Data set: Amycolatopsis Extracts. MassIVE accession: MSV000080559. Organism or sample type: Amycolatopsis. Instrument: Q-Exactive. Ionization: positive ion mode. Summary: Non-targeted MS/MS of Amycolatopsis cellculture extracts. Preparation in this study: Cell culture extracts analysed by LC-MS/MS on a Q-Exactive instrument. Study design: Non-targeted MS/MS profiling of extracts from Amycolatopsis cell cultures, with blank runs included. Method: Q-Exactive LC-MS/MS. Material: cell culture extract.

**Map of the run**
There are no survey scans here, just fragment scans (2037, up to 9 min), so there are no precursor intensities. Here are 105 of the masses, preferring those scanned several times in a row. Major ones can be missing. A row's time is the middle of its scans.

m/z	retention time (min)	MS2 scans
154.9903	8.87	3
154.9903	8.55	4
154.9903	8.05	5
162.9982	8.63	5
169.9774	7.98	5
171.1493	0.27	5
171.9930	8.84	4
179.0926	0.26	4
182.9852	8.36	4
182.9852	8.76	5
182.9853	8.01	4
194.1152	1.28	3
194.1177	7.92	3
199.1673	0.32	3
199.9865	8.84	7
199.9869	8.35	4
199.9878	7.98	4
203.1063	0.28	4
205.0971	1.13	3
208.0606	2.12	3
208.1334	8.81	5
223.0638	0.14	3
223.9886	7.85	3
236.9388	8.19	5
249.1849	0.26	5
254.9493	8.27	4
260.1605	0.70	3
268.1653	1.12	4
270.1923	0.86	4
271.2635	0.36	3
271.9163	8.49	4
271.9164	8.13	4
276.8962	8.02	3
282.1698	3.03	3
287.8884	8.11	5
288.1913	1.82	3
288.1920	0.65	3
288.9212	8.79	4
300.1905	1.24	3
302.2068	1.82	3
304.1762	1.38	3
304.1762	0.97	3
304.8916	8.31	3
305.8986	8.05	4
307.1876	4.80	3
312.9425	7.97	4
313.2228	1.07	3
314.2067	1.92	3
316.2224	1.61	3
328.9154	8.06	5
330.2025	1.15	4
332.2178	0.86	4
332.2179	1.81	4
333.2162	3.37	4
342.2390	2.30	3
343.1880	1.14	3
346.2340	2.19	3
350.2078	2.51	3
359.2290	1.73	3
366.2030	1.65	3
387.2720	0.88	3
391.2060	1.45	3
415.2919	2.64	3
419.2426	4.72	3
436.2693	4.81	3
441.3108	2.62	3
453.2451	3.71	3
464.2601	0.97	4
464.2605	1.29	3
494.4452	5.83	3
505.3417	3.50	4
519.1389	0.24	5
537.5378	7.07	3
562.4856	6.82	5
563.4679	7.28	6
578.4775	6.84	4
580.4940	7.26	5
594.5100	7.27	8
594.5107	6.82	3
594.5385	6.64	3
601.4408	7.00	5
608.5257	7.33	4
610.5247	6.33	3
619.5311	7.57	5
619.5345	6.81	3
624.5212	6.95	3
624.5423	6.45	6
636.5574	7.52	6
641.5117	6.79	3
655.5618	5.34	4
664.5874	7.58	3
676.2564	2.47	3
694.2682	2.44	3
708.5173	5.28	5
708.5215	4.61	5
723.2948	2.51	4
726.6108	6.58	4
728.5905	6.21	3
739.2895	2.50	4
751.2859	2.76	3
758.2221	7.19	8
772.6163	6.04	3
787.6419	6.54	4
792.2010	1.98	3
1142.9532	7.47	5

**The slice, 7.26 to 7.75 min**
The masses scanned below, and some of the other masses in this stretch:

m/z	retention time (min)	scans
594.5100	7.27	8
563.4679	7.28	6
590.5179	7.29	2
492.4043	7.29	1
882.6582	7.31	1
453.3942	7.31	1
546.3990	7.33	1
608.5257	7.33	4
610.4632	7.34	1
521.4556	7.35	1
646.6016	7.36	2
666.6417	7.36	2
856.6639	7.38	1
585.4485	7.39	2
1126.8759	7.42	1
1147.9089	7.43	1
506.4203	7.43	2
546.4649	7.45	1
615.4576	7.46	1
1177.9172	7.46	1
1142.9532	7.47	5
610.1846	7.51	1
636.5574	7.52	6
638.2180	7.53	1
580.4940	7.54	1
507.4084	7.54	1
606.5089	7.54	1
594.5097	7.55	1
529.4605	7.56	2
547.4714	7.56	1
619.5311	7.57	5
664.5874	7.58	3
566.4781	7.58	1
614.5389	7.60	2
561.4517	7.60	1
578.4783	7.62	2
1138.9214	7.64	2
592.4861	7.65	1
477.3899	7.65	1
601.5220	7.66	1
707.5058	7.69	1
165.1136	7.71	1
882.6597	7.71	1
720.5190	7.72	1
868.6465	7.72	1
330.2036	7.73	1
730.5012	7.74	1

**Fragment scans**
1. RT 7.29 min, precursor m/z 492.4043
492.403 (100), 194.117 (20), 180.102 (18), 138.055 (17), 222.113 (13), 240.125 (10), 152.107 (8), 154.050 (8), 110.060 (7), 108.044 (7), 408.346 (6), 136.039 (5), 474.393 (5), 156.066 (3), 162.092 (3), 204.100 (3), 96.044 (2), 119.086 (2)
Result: Neutral losses: H2O to 474.393. Low-mass fragments fit 156.066 C7H10NO3+, 138.055 C7H8NO2+, 119.086 C9H11+.

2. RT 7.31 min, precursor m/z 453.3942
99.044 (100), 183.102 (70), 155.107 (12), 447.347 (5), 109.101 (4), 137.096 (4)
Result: Tentative composition C28H53O4+. Confidence 0.70.
Annotated peaks:
  183.102 C10H15O3+
  155.107 C9H15O2+
  99.044 C5H7O2+

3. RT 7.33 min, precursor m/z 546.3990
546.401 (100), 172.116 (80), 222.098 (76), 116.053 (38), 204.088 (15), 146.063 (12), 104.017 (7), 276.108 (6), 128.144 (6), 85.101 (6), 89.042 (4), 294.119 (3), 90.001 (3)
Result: Low-mass fragments fit 128.144 C8H18N+, 85.101 C6H13+.

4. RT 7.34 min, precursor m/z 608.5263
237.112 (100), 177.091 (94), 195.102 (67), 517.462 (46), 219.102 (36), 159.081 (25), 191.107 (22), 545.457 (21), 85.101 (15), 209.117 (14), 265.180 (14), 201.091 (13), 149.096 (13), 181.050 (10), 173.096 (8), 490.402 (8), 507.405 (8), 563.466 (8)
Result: C37H70NO5+; most likely C37H66O5 as [M+NH4]+. No structure assigned. Confidence 0.92.
Annotated peaks:
  563.466 C35H63O5+ loss of C2H7N
  545.457 C35H61O4+
  517.462 C34H61O3+ loss of C3H9NO2
  507.405 C31H55O5+ loss of C6H15N
  265.180 C16H25O3+
  237.112 C13H17O4+
  219.102 C13H15O3+
  209.117 C12H17O3+
  201.091 C13H13O2+
  195.102 C11H15O3+
  191.107 C12H15O2+
  181.050 C9H9O4+
  177.091 C11H13O2+
  173.096 C12H13O+
  159.081 C11H11O+
  149.096 C10H13O+
  85.101 C6H13+

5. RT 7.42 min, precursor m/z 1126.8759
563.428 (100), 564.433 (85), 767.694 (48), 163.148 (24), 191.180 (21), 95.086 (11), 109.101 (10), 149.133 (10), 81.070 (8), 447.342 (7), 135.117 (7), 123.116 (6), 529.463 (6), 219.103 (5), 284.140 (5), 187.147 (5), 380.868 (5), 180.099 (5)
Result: Low-mass fragments fit 163.148 C12H19+, 149.133 C11H17+, 135.117 C10H15+, 123.116 C9H15+, 109.101 C8H13+, 95.086 C7H11+, 81.070 C6H9+.

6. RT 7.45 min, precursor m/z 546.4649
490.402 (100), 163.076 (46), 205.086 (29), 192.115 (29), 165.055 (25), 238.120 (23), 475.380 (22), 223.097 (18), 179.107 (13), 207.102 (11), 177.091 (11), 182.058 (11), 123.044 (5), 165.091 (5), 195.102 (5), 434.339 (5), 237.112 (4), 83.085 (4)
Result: Neutral losses: C4H8 to 490.402. Low-mass fragments fit 123.044 C7H7O2+. Ranked ion formulas (unconfirmed): C31H65NO4P+ 0.18.

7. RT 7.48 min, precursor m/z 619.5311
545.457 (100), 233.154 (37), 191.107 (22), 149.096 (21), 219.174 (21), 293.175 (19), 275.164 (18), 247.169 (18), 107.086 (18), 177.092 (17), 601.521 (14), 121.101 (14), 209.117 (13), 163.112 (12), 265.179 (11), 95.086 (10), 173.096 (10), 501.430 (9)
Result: Tentative composition C39H71O5+. This ion alone may not settle the call. Confidence 0.65.
Annotated peaks:
  601.521 C39H69O4+ loss of H2O
  545.457 C35H61O4+ loss of C4H10O
  501.430 C33H57O3+ loss of C6H14O2
  293.175 C17H25O4+
  275.164 C17H23O3+
  265.179 C16H25O3+
  247.169 C16H23O2+
  233.154 C15H21O2+
  219.174 C15H23O+
  209.117 C12H17O3+
  191.107 C12H15O2+
  177.092 C11H13O2+
  173.096 C12H13O+
  163.112 C11H15O+
  149.096 C10H13O+
  121.101 C9H13+
  107.086 C8H11+
  95.086 C7H11+

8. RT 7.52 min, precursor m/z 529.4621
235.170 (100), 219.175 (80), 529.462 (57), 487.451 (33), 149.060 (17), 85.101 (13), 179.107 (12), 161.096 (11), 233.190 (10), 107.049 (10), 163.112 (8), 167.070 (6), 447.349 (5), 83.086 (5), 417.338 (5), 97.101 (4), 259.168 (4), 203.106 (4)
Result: Tentative composition C35H61O3+. Confidence 0.69.
Annotated peaks:
  529.462 precursor
  487.451 C33H59O2+ loss of C2H2O
  417.338 C27H45O3+ loss of C8H16
  235.170 C15H23O2+
  233.190 C16H25O+
  219.175 C15H23O+
  179.107 C11H15O2+
  167.070 C9H11O3+
  163.112 C11H15O+
  161.096 C11H13O+
  149.060 C9H9O2+
  107.049 C7H7O+
  97.101 C7H13+
  85.101 C6H13+
  83.086 C6H11+

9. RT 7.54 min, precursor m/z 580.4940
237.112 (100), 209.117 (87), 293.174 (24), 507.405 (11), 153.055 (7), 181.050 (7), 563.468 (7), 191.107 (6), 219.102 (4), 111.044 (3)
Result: C35H66NO5+; most likely C35H62O5 as [M+NH4]+. No structure assigned. Confidence 0.86.
Annotated peaks:
  563.468 C35H63O5+ loss of NH3
  507.405 C31H55O5+ loss of C4H11N
  293.174 C17H25O4+
  237.112 C13H17O4+
  209.117 C12H17O3+
  191.107 C12H15O2+
  181.050 C9H9O4+
  153.055 C8H9O3+

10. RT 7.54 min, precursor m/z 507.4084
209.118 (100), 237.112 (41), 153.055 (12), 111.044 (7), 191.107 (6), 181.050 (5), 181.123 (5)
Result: Ranked ion formulas (unconfirmed): C28H59O5S+ 0.54. If right, neutral C28H58O5S, [M+H]+. If C28H59O5S+: fragments: 181.123 C11H17O2+, 111.044 C6H7O2+.

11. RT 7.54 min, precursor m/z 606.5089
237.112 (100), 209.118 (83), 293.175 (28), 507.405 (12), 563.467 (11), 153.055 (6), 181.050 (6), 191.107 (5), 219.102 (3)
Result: Tentative composition C37H68NO5+. Confidence 0.75.
Annotated peaks:
  563.467 C35H63O5+ loss of C2H5N
  507.405 C31H55O5+ loss of C6H13N
  293.175 C17H25O4+
  237.112 C13H17O4+
  209.118 C12H17O3+
  191.107 C12H15O2+
  181.050 C9H9O4+
  153.055 C8H9O3+

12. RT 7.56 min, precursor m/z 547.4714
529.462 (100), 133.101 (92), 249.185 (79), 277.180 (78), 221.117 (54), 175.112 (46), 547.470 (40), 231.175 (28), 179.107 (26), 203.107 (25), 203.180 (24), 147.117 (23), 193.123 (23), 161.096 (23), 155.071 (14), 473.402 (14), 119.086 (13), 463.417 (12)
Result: Ion formula C35H63O4+; adduct and structure open. Confidence 1.00.
Annotated peaks:
  547.470 precursor
  529.462 C35H61O3+ loss of H2O
  463.417 C30H55O3+ loss of C5H8O
  277.180 C17H25O3+
  249.185 C16H25O2+
  231.175 C16H23O+
  221.117 C13H17O3+
  203.180 C15H23+
  203.107 C13H15O2+
  193.123 C12H17O2+
  179.107 C11H15O2+
  175.112 C12H15O+
  161.096 C11H13O+
  155.071 C8H11O3+
  147.117 C11H15+
  133.101 C10H13+
  119.086 C9H11+

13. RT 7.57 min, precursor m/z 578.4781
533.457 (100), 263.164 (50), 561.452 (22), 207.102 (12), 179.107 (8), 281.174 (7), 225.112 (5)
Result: C35H64NO5+; most likely C35H60O5 as [M+NH4]+. No structure assigned. Confidence 0.81.
Annotated peaks:
  561.452 C35H61O5+ loss of NH3
  533.457 C34H61O4+ loss of CH3NO
  281.174 C16H25O4+
  263.164 C16H23O3+
  225.112 C12H17O4+
  207.102 C12H15O3+
  179.107 C11H15O2+

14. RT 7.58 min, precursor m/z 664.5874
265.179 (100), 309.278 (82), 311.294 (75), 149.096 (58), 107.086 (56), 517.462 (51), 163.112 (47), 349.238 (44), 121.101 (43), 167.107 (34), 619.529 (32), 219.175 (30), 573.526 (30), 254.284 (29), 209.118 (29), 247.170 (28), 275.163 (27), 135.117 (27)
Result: Level 4: C41H78NO5+.
Annotated peaks:
  619.529 C39H71O5+ loss of C2H7N
  573.526 C38H69O3+ loss of C3H9NO2
  517.462 C34H61O3+ loss of C7H17NO2
  349.238 C21H33O4+
  311.294 C20H39O2+
  309.278 C20H37O2+
  275.163 C17H23O3+
  265.179 C16H25O3+
  254.284 C17H36N+
  247.170 C16H23O2+
  219.175 C15H23O+
  209.118 C12H17O3+
  167.107 C10H15O2+
  163.112 C11H15O+
  149.096 C10H13O+
  135.117 C10H15+
  121.101 C9H13+
  107.086 C8H11+

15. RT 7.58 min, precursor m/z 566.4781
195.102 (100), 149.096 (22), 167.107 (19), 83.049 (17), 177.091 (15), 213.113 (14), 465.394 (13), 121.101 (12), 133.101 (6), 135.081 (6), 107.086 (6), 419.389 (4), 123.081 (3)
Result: Tentative composition C34H64NO5+. Confidence 0.71.
Annotated peaks:
  465.394 C29H53O4+ loss of C5H11NO
  213.113 C11H17O4+
  195.102 C11H15O3+
  177.091 C11H13O2+
  167.107 C10H15O2+
  149.096 C10H13O+
  135.081 C9H11O+
  133.101 C10H13+
  121.101 C9H13+
  107.086 C8H11+
  83.049 C5H7O+

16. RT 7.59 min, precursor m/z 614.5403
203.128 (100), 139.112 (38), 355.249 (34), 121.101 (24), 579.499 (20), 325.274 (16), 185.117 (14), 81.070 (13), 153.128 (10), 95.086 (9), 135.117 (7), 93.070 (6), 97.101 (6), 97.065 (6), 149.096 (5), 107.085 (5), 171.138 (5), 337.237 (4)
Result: Low-mass fragments fit 153.128 C10H17O+, 149.096 C10H13O+, 139.112 C9H15O+, 135.117 C10H15+, 121.101 C9H13+, 97.101 C7H13+, 97.065 C6H9O+, 95.086 C7H11+, 93.070 C7H9+, 81.070 C6H9+.

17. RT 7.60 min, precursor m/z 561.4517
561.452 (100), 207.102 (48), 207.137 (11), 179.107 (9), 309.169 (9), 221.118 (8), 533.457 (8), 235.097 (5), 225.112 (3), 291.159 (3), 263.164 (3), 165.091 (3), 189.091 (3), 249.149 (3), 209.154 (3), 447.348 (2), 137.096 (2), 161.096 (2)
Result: Appears at about the same time as scan 13, and the two masses fit one molecule, C35H60O5, as [M+NH4]+ there and [M+H]+ here. That would make the ion C35H61O5+.
Annotated peaks:
  561.452 precursor
  533.457 C34H61O4+ loss of CO
  447.348 C28H47O4+ loss of C7H14O
  309.169 C17H25O5+
  291.159 C17H23O4+
  263.164 C16H23O3+
  249.149 C15H21O3+
  235.097 C13H15O4+
  225.112 C12H17O4+
  221.118 C13H17O3+
  209.154 C13H21O2+
  207.137 C13H19O2+
  207.102 C12H15O3+
  189.091 C12H13O2+
  179.107 C11H15O2+
  165.091 C10H13O2+
  161.096 C11H13O+
  137.096 C9H13O+

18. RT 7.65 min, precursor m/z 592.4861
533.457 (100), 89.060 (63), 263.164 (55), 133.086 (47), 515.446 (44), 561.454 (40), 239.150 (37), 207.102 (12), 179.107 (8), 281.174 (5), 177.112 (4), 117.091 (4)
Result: Low-mass fragments fit 133.086 C6H13O3+, 89.060 C4H9O2+.

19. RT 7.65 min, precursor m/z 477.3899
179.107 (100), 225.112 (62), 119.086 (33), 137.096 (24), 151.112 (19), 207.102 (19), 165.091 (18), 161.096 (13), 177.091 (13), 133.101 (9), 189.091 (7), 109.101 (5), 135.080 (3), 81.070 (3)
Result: Low-mass fragments fit 151.112 C10H15O+, 137.096 C9H13O+, 133.101 C10H13+, 119.086 C9H11+, 109.101 C8H13+. Ranked ion formulas (unconfirmed): C25H53N2O6+ 0.19.

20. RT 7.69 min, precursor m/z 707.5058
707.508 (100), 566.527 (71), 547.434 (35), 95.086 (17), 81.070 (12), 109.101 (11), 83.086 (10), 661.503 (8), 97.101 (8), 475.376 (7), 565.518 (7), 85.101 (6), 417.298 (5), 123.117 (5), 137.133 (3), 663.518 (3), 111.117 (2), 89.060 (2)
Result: Low-mass fragments fit 123.117 C9H15+, 109.101 C8H13+, 97.101 C7H13+, 95.086 C7H11+, 85.101 C6H13+, 83.086 C6H11+, 81.070 C6H9+. Ranked ion formulas (unconfirmed): C39H72NaO9+ 0.27.

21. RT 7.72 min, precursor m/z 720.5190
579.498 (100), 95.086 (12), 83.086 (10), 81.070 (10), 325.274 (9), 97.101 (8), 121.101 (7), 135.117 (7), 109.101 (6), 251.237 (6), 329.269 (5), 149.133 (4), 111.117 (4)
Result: Ion formula C38H75NO9P+; adduct and structure open. Confidence 0.96. Likely class: Glycerophospholipids.
Annotated peaks:
  579.498 C36H67O5+ loss of C2H8NO4P
  329.269 C19H37O4+
  325.274 C20H37O3+
  251.237 C17H31O+
  135.117 C10H15+
  121.101 C9H13+
  109.101 C8H13+
  97.101 C7H13+
  95.086 C7H11+
  83.086 C6H11+
  81.070 C6H9+

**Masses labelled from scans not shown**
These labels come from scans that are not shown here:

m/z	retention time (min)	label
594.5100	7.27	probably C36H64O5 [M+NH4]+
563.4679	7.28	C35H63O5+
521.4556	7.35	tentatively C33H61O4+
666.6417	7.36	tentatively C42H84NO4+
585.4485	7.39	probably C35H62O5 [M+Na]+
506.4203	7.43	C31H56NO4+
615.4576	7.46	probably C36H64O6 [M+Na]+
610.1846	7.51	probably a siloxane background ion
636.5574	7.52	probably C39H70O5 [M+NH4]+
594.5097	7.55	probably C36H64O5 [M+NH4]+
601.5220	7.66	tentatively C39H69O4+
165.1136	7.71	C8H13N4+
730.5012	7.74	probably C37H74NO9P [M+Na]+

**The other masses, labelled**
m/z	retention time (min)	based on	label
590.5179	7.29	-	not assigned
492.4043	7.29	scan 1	not assigned
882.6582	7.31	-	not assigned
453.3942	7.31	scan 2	tentatively C28H53O4+
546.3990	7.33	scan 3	not assigned
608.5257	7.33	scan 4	probably C37H66O5 [M+NH4]+
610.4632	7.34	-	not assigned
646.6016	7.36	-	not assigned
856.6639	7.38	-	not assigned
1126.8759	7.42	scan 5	not assigned
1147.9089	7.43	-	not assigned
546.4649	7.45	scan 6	not assigned
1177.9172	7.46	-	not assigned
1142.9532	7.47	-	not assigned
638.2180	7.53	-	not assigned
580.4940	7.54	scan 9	probably C35H62O5 [M+NH4]+
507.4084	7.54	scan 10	not assigned
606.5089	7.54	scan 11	tentatively C37H68NO5+
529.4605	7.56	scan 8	tentatively C35H61O3+
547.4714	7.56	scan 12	C35H63O4+
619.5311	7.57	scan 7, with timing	probably [M+H]+ of the molecule that gives 636.5574 (C39H70O5)
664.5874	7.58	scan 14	C41H78NO5+
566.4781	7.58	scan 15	tentatively C34H64NO5+
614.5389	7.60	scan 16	not assigned
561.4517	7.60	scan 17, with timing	probably [M+H]+ of the molecule that gives 578.4783 (C35H60O5)
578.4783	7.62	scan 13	probably C35H60O5 [M+NH4]+
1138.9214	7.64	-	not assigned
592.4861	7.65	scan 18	not assigned
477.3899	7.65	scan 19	not assigned
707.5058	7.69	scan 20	not assigned
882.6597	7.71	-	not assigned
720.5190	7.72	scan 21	C38H75NO9P+
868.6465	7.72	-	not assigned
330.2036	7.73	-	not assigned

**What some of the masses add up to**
- At 7.52 min, 2 masses probably come from one molecule, C39H70O5: 636.5574 [M+NH4]+ and 619.5311 [M+H]+.
- At 7.62 min, 2 masses probably come from one molecule, C35H60O5: 578.4783 [M+NH4]+ and 561.4517 [M+H]+.